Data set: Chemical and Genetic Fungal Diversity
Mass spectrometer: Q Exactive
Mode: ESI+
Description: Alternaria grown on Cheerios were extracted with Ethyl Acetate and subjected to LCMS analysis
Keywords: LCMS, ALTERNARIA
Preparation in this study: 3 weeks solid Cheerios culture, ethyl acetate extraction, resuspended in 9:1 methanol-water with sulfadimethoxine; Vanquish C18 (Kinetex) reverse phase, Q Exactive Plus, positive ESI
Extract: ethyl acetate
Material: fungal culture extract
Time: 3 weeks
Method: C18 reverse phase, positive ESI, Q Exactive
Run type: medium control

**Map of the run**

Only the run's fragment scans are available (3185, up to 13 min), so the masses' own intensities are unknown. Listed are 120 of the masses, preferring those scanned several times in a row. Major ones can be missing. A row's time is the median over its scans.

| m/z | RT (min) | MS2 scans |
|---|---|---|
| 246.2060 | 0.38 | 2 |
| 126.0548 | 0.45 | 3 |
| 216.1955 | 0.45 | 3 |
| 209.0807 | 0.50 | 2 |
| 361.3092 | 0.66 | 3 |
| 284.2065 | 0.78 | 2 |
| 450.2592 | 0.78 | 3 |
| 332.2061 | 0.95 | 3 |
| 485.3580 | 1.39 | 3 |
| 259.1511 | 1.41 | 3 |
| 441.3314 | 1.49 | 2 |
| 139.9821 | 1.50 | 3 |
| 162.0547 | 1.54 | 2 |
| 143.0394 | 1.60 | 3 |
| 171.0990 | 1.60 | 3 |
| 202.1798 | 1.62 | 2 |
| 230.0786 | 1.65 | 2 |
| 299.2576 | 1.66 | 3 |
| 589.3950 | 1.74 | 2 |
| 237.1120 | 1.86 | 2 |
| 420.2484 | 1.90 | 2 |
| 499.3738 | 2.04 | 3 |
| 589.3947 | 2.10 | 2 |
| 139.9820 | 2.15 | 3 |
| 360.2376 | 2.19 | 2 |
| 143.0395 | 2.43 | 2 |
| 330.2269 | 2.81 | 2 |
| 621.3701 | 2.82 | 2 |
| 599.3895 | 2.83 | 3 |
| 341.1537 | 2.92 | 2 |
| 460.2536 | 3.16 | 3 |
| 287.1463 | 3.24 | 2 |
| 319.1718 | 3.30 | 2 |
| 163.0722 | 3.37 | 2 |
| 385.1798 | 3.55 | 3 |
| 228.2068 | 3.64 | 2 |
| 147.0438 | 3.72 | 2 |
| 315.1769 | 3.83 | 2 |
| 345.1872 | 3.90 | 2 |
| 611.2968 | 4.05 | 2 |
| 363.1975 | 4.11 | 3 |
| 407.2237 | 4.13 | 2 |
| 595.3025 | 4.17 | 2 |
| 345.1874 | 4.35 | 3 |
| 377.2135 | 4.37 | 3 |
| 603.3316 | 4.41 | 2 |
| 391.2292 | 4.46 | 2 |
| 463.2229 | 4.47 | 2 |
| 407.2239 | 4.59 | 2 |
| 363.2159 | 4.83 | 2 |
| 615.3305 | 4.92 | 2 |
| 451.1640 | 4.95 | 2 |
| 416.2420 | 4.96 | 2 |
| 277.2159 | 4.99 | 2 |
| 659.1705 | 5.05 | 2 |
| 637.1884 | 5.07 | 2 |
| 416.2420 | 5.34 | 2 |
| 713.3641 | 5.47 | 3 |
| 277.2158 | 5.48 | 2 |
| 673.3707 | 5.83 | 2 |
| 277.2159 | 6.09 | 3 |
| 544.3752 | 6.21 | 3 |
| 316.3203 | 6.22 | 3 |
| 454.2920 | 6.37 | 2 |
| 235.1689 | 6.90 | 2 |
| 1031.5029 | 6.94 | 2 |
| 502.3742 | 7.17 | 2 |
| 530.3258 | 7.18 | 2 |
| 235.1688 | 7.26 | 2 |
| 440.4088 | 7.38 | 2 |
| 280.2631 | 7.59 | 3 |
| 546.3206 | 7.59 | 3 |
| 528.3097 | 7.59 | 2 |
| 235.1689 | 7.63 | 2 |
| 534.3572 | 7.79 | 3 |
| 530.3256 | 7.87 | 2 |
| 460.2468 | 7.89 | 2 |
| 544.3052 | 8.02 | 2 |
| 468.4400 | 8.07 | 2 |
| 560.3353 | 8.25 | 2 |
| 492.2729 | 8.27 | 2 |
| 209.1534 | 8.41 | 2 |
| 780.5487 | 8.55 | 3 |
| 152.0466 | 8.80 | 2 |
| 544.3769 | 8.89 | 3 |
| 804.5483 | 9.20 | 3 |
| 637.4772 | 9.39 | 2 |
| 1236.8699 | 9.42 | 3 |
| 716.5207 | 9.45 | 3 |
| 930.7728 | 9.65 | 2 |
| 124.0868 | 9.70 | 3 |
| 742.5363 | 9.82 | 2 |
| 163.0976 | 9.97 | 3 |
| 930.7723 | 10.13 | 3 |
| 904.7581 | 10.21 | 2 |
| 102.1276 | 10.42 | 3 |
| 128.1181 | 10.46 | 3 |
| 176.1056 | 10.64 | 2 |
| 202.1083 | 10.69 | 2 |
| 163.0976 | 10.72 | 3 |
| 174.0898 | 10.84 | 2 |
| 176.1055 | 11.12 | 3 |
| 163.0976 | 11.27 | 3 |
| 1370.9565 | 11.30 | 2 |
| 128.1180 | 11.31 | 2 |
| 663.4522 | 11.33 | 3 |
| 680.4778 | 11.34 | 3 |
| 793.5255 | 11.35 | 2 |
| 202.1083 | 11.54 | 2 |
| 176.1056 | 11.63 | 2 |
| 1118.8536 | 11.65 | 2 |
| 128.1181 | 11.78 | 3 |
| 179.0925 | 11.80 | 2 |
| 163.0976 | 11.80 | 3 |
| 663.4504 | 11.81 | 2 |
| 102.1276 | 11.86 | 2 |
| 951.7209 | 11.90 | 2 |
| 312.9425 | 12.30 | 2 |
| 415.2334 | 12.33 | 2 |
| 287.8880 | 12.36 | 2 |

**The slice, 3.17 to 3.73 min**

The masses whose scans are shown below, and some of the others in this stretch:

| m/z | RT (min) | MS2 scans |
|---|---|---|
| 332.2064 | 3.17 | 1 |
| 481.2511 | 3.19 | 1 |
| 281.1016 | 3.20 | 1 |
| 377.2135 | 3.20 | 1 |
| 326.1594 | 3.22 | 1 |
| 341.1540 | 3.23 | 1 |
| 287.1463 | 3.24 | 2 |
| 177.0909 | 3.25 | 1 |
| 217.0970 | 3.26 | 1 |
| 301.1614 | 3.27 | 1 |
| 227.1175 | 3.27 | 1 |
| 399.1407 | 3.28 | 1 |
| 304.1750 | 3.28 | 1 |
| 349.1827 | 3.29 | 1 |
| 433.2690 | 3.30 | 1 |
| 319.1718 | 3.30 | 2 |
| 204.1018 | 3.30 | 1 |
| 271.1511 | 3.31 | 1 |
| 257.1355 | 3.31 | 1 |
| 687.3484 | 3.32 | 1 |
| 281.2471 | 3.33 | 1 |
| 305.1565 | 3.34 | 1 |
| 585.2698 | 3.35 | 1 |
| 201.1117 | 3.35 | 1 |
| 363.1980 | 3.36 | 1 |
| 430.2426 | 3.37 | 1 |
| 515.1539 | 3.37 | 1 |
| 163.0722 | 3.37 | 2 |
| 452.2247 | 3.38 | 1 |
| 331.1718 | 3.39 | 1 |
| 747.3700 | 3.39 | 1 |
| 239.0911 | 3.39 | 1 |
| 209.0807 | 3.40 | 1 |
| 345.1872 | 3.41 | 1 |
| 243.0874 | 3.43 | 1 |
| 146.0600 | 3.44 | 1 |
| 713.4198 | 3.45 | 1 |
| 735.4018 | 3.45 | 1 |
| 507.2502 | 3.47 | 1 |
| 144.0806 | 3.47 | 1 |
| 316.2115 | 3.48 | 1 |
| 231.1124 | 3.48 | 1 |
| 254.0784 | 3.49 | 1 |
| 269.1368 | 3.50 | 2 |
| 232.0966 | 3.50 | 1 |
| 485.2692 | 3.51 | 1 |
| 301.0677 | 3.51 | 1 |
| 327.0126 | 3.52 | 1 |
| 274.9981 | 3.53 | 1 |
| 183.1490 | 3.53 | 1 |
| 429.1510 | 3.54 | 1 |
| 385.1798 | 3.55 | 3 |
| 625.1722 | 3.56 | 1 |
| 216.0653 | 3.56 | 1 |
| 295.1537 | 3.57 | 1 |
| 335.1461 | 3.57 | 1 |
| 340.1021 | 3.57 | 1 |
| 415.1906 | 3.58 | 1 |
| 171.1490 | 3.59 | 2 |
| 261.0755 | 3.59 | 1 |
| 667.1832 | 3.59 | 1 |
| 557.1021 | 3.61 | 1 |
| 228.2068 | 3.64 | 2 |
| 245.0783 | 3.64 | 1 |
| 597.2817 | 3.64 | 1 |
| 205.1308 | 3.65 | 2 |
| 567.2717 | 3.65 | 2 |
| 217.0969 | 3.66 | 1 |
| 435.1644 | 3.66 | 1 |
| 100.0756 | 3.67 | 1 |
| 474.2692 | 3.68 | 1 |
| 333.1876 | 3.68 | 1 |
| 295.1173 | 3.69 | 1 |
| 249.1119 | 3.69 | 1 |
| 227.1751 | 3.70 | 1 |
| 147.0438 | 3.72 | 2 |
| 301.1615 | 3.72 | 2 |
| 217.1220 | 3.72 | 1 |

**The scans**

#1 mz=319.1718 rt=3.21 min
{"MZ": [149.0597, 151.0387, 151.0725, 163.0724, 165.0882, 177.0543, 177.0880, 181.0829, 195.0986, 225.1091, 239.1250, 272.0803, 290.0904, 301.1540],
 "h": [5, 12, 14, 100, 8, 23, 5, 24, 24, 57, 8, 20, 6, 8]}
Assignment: Tentatively COCN(CO)c1nc(NCO)nc(N(COC)COC)n1 or a related isomer (C11H22N6O5, [M+H]+).
Annotated peaks: 163.0724: C6H7N6+; 165.0882: C6H9N6+; 225.1091: C8H13N6O2+; 239.1250: C9H15N6O2+
Chance of each structure for C11H22N6O5 [M+H]+: COCN(CO)c1nc(NCO)nc(N(COC)COC)n1: 0.30; COCNc1nc(N(CO)COC)nc(N(CO)COC)n1: 0.24; not listed: 0.46

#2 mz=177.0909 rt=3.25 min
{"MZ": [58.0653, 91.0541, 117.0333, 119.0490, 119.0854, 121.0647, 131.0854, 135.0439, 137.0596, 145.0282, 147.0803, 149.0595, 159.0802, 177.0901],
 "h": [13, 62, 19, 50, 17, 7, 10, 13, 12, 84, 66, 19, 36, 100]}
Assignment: Ion formula C11H13O2+; adduct and structure open.
Annotated peaks: 91.0541: C7H7+; 117.0333: C8H5O+; 119.0490: C8H7O+; 119.0854: C9H11+; 121.0647: C8H9O+; 131.0854: C10H11+; 135.0439: C8H7O2+; 137.0596: C8H9O2+; 147.0803: C10H11O+; 149.0595: C9H9O2+; 159.0802: C11H11O+; 177.0901: C11H13O2+ (precursor)

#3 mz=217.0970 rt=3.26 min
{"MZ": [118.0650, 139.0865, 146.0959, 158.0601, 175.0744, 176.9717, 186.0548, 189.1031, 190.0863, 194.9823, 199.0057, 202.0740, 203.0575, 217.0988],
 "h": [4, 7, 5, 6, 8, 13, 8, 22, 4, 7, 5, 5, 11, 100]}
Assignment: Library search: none. Formula: undetermined. Mass differences fit HCN to 190.0863, CO to 189.1031, CH5N to 186.0548. By mass alone: 146.0959 C10H12N+, 139.0865 C7H11N2O+, 118.0650 C8H8N+.

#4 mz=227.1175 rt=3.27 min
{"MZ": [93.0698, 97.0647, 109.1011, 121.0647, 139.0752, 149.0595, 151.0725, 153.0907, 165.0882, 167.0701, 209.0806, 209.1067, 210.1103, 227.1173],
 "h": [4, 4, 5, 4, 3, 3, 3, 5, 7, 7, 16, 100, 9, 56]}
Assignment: Ion formula C14H15N2O+; adduct and structure open.
Annotated peaks: 97.0647: C6H9O+; 209.1067: C14H13N2+; 227.1173: C14H15N2O+ (precursor)

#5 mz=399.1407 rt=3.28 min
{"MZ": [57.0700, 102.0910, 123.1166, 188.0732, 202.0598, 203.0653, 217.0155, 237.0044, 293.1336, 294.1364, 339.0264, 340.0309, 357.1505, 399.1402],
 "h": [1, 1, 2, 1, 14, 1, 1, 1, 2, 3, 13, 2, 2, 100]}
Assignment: Ion formula C20H24NaO7+; adduct and structure open. This scan alone may not settle the call.

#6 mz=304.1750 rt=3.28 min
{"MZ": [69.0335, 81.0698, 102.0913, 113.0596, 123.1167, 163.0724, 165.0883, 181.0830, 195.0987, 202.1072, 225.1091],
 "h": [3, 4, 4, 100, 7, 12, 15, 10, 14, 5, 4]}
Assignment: [M+NH4]+ of C14H22O6; best candidate, uncertain: C=C(C)C(=O)OCCOCCOCCOC(=O)C(=C)C.
Annotated peaks: 81.0698: C6H9+; 113.0596: C6H9O2+; 123.1167: C9H15+; 202.1072: C9H16NO4+
Chance of each structure for C14H22O6 [M+NH4]+: C=C(C)C(=O)OCCOCCOCCOC(=O)C(=C)C: 0.58; C=C(C)C(=O)OCCOC(C)OCCOC(=O)C(=C)C: 0.03; not listed: 0.39

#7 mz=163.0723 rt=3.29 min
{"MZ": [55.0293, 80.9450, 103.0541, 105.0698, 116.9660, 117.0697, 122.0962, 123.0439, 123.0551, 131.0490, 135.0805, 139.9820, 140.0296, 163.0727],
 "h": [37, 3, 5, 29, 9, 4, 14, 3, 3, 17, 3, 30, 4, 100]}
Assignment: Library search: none. Formula: undetermined. By mass alone: 123.0551 C6H7N2O+, 55.0293 C2H3N2+.

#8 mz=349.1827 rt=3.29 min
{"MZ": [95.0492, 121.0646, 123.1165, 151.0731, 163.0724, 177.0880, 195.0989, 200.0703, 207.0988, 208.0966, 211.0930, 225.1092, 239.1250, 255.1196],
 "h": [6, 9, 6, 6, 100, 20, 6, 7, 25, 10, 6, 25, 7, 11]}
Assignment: Tentatively COCN(CO)c1nc(N(CO)CO)nc(N(COC)COC)n1 or a related isomer (C12H24N6O6, [M+H]+). Class: Organonitrogen compounds.
Annotated peaks: 95.0492: C6H7O+; 121.0646: C8H9O+; 163.0724: C6H7N6+; 177.0880: C7H9N6+; 211.0930: C6H15N2O6+; 239.1250: C9H15N6O2+; 255.1196: C9H15N6O3+

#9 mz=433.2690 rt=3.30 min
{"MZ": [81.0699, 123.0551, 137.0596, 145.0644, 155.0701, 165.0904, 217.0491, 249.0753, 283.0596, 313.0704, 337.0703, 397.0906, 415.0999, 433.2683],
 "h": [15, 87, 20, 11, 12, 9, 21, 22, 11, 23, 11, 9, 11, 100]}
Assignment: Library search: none. Tentative formulas, best first: C24H37N2O5+, score 0.47. By mass alone: 155.0701 C8H11O3+, 137.0596 C8H9O2+, 123.0551 C6H7N2O+, 81.0699 C6H9+.

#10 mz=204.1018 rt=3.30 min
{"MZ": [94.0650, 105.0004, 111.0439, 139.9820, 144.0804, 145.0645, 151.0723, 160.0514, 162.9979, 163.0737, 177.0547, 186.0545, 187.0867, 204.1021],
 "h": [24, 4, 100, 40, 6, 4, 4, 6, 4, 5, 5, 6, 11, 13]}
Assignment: Ion formula C12H14NO2+; adduct and structure open. This scan alone may not settle the call.
Annotated peaks: 94.0650: C6H8N+; 111.0439: C6H7O2+; 144.0804: C10H10N+; 145.0645: C10H9O+; 204.1021: C12H14NO2+ (precursor)

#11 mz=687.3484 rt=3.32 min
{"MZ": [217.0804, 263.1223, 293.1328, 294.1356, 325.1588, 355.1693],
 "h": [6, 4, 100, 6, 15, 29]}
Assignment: Ion C24H48N12NaO10+, likely [2M+Na]+ of C12H24N6O5; structure open. This ion alone may not settle the call.
Annotated peaks: 217.0804: C7H10N6NaO+; 263.1223: C9H16N6NaO2+; 355.1693: C12H24N6NaO5+

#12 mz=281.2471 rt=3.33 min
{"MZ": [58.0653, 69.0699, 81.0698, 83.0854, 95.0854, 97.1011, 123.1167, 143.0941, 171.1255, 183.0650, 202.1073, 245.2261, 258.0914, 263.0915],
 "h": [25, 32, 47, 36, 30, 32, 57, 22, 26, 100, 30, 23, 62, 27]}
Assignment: Ion formula C18H33O2+; adduct and structure open.
Annotated peaks: 69.0699: C5H9+; 81.0698: C6H9+; 83.0854: C6H11+; 95.0854: C7H11+; 97.1011: C7H13+; 123.1167: C9H15+; 245.2261: C18H29+

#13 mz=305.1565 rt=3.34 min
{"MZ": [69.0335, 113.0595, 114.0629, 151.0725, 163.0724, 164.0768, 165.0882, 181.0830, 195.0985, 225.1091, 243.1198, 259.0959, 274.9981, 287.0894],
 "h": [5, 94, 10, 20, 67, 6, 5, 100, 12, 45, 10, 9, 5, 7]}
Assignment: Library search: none. Tentative formulas, best first: C12H26NaO7+, score 0.12. By mass alone: 113.0595 C6H9O2+.

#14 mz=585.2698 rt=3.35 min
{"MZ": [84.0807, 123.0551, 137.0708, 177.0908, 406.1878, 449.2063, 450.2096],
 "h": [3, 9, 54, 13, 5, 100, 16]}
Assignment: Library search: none. Formula: undetermined. By mass alone: 137.0708 C7H9N2O+, 123.0551 C6H7N2O+.

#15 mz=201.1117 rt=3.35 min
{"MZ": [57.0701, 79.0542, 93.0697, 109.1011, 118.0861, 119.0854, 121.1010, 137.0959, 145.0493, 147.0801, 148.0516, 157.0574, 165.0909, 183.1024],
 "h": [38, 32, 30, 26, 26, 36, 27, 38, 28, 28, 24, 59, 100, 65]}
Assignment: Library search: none. Formula: undetermined. Mass differences fit 2 H2O to 165.0909, 3 H2O to 147.0801, C4H8 to 145.0493, CH2O2 + H2O to 137.0959. By mass alone: 145.0493 C6H9O4+, 137.0959 C9H13O+, 121.1010 C9H13+, 109.1011 C8H13+, 93.0697 C7H9+, 79.0542 C6H7+, 57.0701 C4H9+.

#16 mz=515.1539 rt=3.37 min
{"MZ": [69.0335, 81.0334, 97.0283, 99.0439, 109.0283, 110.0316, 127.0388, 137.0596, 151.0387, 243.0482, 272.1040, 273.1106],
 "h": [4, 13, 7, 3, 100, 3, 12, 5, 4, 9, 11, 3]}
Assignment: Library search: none. Formula: undetermined. By mass alone: 137.0596 C8H9O2+, 127.0388 C6H7O3+, 109.0283 C6H5O2+, 97.0283 C5H5O2+, 81.0334 C5H5O+.

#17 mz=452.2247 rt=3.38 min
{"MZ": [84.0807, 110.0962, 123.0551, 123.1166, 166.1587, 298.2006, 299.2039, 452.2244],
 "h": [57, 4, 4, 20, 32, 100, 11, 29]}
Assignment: [M+Na]+ of C21H35NO8; best candidate, uncertain: COC(=O)CCC(=O)OCCN1C(C)(C)CC(OC(=O)CCC(=O)OC)CC1(C)C.
Annotated peaks: 84.0807: C5H10N+; 110.0962: C7H12N+; 123.1166: C9H15+; 166.1587: C11H20N+; 298.2006: C16H28NO4+; 452.2244: C21H35NNaO8+ (precursor)
Chance of each structure for C21H35NO8 [M+Na]+: COC(=O)CCC(=O)OCCN1C(C)(C)CC(OC(=O)CCC(=O)OC)CC1(C)C: 0.52; not listed: 0.48

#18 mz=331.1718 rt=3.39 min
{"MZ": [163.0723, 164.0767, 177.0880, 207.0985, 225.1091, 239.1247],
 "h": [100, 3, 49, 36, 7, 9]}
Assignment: Tentative composition C12H23N6O5+.
Annotated peaks: 163.0723: C6H7N6+; 177.0880: C7H9N6+; 225.1091: C8H13N6O2+; 239.1247: C9H15N6O2+
Chance of each structure: COCN(COC)c1nc(NC=O)nc(N(COC)COC)n1 as [M+H]+: 0.08; COCN(CO)c1nc(N(CO)COC)nc(N(CO)COC)n1 as [M+H-H2O]+: 0.06; COCN(CO)c1nc(N(CO)CO)nc(N(COC)COC)n1 as [M+H-H2O]+: 0.03; not listed: 0.83

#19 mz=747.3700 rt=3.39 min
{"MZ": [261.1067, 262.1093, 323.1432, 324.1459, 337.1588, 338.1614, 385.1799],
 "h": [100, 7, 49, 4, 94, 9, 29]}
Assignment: Tentative composition C26H52N12NaO12+.
Annotated peaks: 261.1067: C9H14N6NaO2+

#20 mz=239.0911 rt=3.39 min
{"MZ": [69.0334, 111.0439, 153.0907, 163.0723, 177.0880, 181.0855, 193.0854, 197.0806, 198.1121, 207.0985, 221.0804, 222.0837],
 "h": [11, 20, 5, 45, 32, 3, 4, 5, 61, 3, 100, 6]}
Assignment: Ion C12H15O5+, likely [M+H]+ of C12H14O5; structure open. Some main peaks are unassigned, so the spectrum may be mixed.

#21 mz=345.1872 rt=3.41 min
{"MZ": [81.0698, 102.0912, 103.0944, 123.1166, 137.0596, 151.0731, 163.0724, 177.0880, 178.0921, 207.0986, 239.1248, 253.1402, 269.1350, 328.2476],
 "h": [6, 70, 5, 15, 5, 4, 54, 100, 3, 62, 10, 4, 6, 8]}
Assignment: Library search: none. Formula: undetermined. By mass alone: 123.1166 C9H15+, 102.0912 C5H12NO+, 81.0698 C6H9+.

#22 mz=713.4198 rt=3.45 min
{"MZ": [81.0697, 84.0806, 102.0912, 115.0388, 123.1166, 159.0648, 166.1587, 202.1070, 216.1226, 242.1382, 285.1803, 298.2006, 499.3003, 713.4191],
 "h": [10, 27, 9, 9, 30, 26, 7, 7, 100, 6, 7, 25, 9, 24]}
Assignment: Tentative composition C36H61N2O12+.
Annotated peaks: 81.0697: C6H9+; 84.0806: C5H10N+; 102.0912: C5H12NO+; 115.0388: C5H7O3+; 123.1166: C9H15+; 159.0648: C7H11O4+; 166.1587: C11H20N+; 202.1070: C9H16NO4+; 216.1226: C10H18NO4+; 242.1382: C12H20NO4+; 285.1803: C14H25N2O4+; 298.2006: C16H28NO4+; 499.3003: C25H43N2O8+; 713.4191: C36H61N2O12+ (precursor)

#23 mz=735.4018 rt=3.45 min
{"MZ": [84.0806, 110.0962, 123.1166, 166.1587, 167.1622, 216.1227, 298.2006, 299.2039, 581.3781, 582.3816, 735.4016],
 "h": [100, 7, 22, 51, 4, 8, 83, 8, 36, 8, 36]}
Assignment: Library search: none. Formula: undetermined. By mass alone: 166.1587 C11H20N+, 123.1166 C9H15+, 110.0962 C7H12N+, 84.0806 C5H10N+. Commonly read as 84.0806 (lysine or pipecolate immonium), though other structures fit.

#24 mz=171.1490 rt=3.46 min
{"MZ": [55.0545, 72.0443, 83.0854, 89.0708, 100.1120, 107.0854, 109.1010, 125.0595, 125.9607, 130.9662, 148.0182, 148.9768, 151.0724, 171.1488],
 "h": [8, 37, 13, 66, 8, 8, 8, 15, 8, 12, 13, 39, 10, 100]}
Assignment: Ion C9H19N2O+, likely [M+H]+ of C9H18N2O; structure open.
Annotated peaks: 55.0545: C4H7+; 72.0443: C3H6NO+; 83.0854: C6H11+; 89.0708: C3H9N2O+; 100.1120: C6H14N+; 107.0854: C8H11+; 109.1010: C8H13+; 171.1488: C9H19N2O+ (precursor)

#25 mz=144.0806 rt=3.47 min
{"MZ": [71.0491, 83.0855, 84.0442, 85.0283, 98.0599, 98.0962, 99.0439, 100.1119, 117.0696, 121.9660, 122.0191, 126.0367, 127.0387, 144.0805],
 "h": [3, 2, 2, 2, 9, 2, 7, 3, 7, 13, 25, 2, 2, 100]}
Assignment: Ion formula C10H10N+; adduct and structure open. This scan alone may not settle the call.

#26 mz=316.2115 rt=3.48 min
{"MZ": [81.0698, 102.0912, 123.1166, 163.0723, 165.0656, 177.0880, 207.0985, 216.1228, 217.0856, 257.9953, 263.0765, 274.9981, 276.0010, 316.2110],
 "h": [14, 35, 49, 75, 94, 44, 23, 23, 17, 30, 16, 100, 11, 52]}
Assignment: Tentative composition C16H30NO5+. Some main peaks are unassigned, so the spectrum may be mixed.

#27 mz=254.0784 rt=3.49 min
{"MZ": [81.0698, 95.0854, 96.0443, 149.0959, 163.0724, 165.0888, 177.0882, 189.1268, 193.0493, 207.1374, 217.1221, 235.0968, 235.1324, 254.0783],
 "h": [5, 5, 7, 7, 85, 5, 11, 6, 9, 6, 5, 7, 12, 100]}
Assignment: Ion formula C13H13NNaO3+; adduct and structure open. This ion alone may not settle the call.

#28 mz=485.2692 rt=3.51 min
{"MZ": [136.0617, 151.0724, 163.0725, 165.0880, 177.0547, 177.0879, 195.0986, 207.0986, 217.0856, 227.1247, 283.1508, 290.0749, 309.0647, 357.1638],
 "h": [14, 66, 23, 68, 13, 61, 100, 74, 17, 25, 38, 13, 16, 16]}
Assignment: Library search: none. Formula: undetermined. By mass alone: 136.0617 C5H6N5+.

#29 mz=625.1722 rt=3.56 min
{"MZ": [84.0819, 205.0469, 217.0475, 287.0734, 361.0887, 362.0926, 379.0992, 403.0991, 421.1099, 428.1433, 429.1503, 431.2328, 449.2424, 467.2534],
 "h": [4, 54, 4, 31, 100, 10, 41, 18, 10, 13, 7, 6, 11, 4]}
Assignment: Ion C26H34NaO16+, likely [M+Na]+ of C26H34O16; structure open.
Annotated peaks: 205.0469: C9H10NaO4+; 287.0734: C10H16NaO8+; 361.0887: C16H18NaO8+; 379.0992: C16H20NaO9+; 403.0991: C18H20NaO9+; 421.1099: C18H22NaO10+; 428.1433: C21H25NaO8+•; 429.1503: C21H26NaO8+

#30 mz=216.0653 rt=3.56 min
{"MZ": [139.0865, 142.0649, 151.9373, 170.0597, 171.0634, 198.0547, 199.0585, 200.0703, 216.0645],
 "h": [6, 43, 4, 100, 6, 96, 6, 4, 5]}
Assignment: Ion C12H10NO3+, likely [M+H]+ of C12H9NO3; structure open.
Annotated peaks: 142.0649: C10H8N+; 170.0597: C11H8NO+; 198.0547: C12H8NO2+; 216.0645: C12H10NO3+ (precursor)

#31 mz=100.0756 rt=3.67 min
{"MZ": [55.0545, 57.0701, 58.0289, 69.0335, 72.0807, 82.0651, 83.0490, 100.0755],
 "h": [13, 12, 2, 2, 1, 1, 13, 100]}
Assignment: Ion formula C5H10NO+; adduct and structure open.
Annotated peaks: 55.0545: C4H7+; 57.0701: C4H9+; 58.0289: C2H4NO+; 69.0335: C4H5O+; 72.0807: C4H10N+; 82.0651: C5H8N+; 83.0490: C5H7O+; 100.0755: C5H10NO+ (precursor)

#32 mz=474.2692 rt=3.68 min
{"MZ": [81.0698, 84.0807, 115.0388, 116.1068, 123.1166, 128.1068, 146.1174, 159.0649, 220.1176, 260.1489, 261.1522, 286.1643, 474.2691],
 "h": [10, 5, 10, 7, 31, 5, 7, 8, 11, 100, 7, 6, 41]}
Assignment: Ion C23H40NO9+, likely [M+H]+ of C23H39NO9; structure open. Class: Carboxylic acids and derivatives.
Annotated peaks: 81.0698: C6H9+; 84.0807: C5H10N+; 115.0388: C5H7O3+; 116.1068: C6H14NO+; 123.1166: C9H15+; 128.1068: C7H14NO+; 146.1174: C7H16NO2+; 159.0649: C7H11O4+; 220.1176: C9H18NO5+; 260.1489: C12H22NO5+; 286.1643: C14H24NO5+; 474.2691: C23H40NO9+ (precursor)
Chance of each structure for C23H39NO9 [M+H]+: COC(=O)CCC(=O)OCCOCCN1C(C)(C)CC(OC(=O)CCC(=O)OC)CC1(C)C (in silico): 0.22; not listed: 0.78

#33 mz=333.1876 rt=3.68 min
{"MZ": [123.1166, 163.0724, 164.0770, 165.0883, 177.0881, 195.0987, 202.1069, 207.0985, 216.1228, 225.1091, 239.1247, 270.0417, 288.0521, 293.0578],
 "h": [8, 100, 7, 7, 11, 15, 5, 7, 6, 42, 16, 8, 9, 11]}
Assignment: Ion C12H25N6O5+, likely [M+H]+ of C12H24N6O5; structure open.
Annotated peaks: 163.0724: C6H7N6+; 165.0883: C6H9N6+; 177.0881: C7H9N6+; 202.1069: C9H16NO4+; 239.1247: C9H15N6O2+
Chance of each structure for C12H24N6O5 [M+H]+: COCN(COC)c1nc(NCO)nc(N(COC)COC)n1: 0.47; COCNc1nc(N(CO)COC)nc(N(COC)COC)n1: 0.30; not listed: 0.23

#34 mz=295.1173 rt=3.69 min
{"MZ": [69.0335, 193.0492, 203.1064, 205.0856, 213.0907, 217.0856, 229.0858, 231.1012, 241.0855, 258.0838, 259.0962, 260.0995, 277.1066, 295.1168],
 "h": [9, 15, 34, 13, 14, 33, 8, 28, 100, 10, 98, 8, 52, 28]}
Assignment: Ion C15H19O6+, likely [M+H]+ of C15H18O6; structure open.
Annotated peaks: 69.0335: C4H5O+; 193.0492: C10H9O4+; 203.1064: C13H15O2+; 205.0856: C12H13O3+; 213.0907: C14H13O2+; 217.0856: C13H13O3+; 229.0858: C14H13O3+; 231.1012: C14H15O3+; 241.0855: C15H13O3+; 259.0962: C15H15O4+; 277.1066: C15H17O5+; 295.1168: C15H19O6+ (precursor)
Chance of each structure for C15H18O6 [M+H]+: COc1cc(O)c2c(c1)C1CC(O)C(O)CC1(C)OC2=O: 0.29; Scytalol A, COc1cc(O)c2c(c1)C(O)C1CC(C)(O)OCC1C2=O: 0.03; not listed: 0.68

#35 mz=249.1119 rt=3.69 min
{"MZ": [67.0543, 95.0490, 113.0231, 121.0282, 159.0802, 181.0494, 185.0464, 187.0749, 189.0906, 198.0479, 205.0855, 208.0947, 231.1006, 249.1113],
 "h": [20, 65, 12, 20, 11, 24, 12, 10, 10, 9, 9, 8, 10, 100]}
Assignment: Ion formula C14H17O4+; adduct and structure open.
Annotated peaks: 67.0543: C5H7+; 95.0490: C6H7O+; 113.0231: C5H5O3+; 121.0282: C7H5O2+; 159.0802: C11H11O+; 181.0494: C9H9O4+; 187.0749: C12H11O2+; 189.0906: C12H13O2+; 205.0855: C12H13O3+; 231.1006: C14H15O3+; 249.1113: C14H17O4+ (precursor)
Chance of each structure for C14H16O4 [M+H]+: Sohirnone B, CC=CC=CC(=O)c1c(C)c(O)c(O)c(C)c1O: 0.18; Scalbucillin B, CC=CC=CC(=O)c1cc(CO)c(OC)cc1O: 0.04; not listed: 0.78

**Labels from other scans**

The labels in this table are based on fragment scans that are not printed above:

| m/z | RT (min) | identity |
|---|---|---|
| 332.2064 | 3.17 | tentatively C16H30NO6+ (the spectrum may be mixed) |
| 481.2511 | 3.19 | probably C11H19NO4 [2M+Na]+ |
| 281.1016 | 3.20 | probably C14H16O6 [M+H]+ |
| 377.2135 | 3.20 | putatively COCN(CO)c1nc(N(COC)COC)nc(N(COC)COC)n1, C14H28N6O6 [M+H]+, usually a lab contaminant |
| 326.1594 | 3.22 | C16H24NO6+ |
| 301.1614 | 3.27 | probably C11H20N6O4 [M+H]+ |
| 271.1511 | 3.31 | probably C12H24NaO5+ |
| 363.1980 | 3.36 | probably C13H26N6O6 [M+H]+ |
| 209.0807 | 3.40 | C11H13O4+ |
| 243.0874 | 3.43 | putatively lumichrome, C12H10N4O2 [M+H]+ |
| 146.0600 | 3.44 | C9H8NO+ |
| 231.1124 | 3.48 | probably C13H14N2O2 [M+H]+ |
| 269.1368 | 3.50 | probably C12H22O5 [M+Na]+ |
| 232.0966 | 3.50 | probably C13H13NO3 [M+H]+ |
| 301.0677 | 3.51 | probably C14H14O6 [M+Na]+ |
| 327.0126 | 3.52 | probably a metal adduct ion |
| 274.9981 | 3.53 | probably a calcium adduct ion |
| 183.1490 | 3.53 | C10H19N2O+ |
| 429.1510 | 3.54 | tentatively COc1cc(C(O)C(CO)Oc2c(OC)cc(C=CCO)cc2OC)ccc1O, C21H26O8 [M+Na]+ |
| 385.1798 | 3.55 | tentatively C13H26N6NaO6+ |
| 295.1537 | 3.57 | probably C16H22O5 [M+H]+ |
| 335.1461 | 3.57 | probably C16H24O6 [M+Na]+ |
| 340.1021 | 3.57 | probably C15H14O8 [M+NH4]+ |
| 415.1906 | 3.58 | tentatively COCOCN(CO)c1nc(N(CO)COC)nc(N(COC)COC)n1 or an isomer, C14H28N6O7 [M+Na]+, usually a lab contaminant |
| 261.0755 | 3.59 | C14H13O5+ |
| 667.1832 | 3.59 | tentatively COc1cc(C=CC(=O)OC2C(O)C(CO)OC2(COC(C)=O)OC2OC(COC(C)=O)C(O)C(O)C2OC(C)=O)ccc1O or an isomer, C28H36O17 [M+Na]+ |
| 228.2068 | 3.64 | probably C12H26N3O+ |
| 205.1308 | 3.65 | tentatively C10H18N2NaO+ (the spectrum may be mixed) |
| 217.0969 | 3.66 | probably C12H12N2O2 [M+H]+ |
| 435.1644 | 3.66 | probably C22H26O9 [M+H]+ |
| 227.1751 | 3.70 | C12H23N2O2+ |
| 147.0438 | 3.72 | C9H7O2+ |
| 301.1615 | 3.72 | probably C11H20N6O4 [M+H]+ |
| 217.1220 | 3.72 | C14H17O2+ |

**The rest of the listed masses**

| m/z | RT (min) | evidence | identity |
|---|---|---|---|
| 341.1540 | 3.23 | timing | probably [M+Na]+ of the molecule that gives 319.1718 (tentatively COCN(CO)c1nc(NCO)nc(N(COC)COC)n1 or an isomer), usually a lab contaminant |
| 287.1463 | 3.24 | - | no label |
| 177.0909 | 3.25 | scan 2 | C11H13O2+ |
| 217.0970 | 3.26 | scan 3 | no label |
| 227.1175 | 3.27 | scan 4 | C14H15N2O+ |
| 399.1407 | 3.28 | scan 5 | probably C20H24NaO7+ |
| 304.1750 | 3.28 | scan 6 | tentatively C=C(C)C(=O)OCCOCCOCCOC(=O)C(=C)C, C14H22O6 [M+NH4]+, usually a lab contaminant |
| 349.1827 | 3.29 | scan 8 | tentatively COCN(CO)c1nc(N(CO)CO)nc(N(COC)COC)n1 or an isomer, C12H24N6O6 [M+H]+, usually a lab contaminant |
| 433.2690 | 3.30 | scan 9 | no label |
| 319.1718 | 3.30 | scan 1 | tentatively COCN(CO)c1nc(NCO)nc(N(COC)COC)n1 or an isomer, C11H22N6O5 [M+H]+, usually a lab contaminant |
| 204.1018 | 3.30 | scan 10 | probably C12H14NO2+ |
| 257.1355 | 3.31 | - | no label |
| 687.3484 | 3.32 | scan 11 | probably C12H24N6O5 [2M+Na]+ |
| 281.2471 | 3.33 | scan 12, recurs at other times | C18H33O2+ (perhaps background, or a peak's tail) |
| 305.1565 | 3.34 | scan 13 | no label |
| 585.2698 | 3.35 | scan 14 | no label |
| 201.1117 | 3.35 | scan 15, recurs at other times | no label (perhaps background, or a peak's tail) |
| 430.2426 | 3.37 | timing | probably [M+H]+ of the molecule that gives 452.2247 (C21H35NO8), usually a lab contaminant |
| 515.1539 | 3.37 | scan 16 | no label |
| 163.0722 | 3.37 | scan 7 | no label |
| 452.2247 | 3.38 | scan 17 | tentatively COC(=O)CCC(=O)OCCN1C(C)(C)CC(OC(=O)CCC(=O)OC)CC1(C)C, C21H35NO8 [M+Na]+, usually a lab contaminant |
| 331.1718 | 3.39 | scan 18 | tentatively C12H23N6O5+ |
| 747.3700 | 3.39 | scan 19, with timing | probably [2M+Na]+ of the molecule that gives 363.1980 (C13H26N6O6) |
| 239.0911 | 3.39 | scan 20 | probably C12H14O5 [M+H]+ (the spectrum may be mixed) |
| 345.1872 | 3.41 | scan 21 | no label |
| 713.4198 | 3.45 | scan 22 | tentatively C36H61N2O12+ |
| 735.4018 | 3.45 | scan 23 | no label |
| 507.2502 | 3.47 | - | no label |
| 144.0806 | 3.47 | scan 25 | probably C10H10N+ |
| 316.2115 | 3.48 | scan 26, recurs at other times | tentatively C16H30NO5+ (the spectrum may be mixed) (perhaps background, or a peak's tail) |
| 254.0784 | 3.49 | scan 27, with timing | probably [M+Na]+ of the molecule that gives 232.0966 (C13H13NO3) |
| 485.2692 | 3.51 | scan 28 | no label |
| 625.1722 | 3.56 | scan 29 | probably C26H34O16 [M+Na]+ |
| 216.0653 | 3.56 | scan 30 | probably C12H9NO3 [M+H]+ |
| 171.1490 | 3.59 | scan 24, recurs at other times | probably C9H18N2O [M+H]+ (perhaps background, or a peak's tail) |
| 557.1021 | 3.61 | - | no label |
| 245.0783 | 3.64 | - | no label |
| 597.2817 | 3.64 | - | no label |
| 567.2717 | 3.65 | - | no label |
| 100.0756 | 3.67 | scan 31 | C5H10NO+ |
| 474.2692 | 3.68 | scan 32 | probably C23H39NO9 [M+H]+ |
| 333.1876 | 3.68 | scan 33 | probably C12H24N6O5 [M+H]+ |
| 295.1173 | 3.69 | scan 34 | probably C15H18O6 [M+H]+ |
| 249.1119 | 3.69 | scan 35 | C14H17O4+ |

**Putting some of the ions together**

- At 3.30 min, 2 masses probably come from one molecule, tentatively COCN(CO)c1nc(NCO)nc(N(COC)COC)n1 or an isomer (C11H22N6O5), usually a lab contaminant: 319.1718 [M+H]+ and 341.1540 [M+Na]+.
- At 3.36 min, 2 masses probably come from one molecule, C13H26N6O6: 363.1980 [M+H]+ and 747.3700 [2M+Na]+.
- At 3.38 min, 2 masses probably come from one molecule, tentatively COC(=O)CCC(=O)OCCN1C(C)(C)CC(OC(=O)CCC(=O)OC)CC1(C)C (C21H35NO8), usually a lab contaminant: 452.2247 [M+Na]+ and 430.2426 [M+H]+.
- At 3.50 min, 2 masses probably come from one molecule, C13H13NO3: 232.0966 [M+H]+ and 254.0784 [M+Na]+.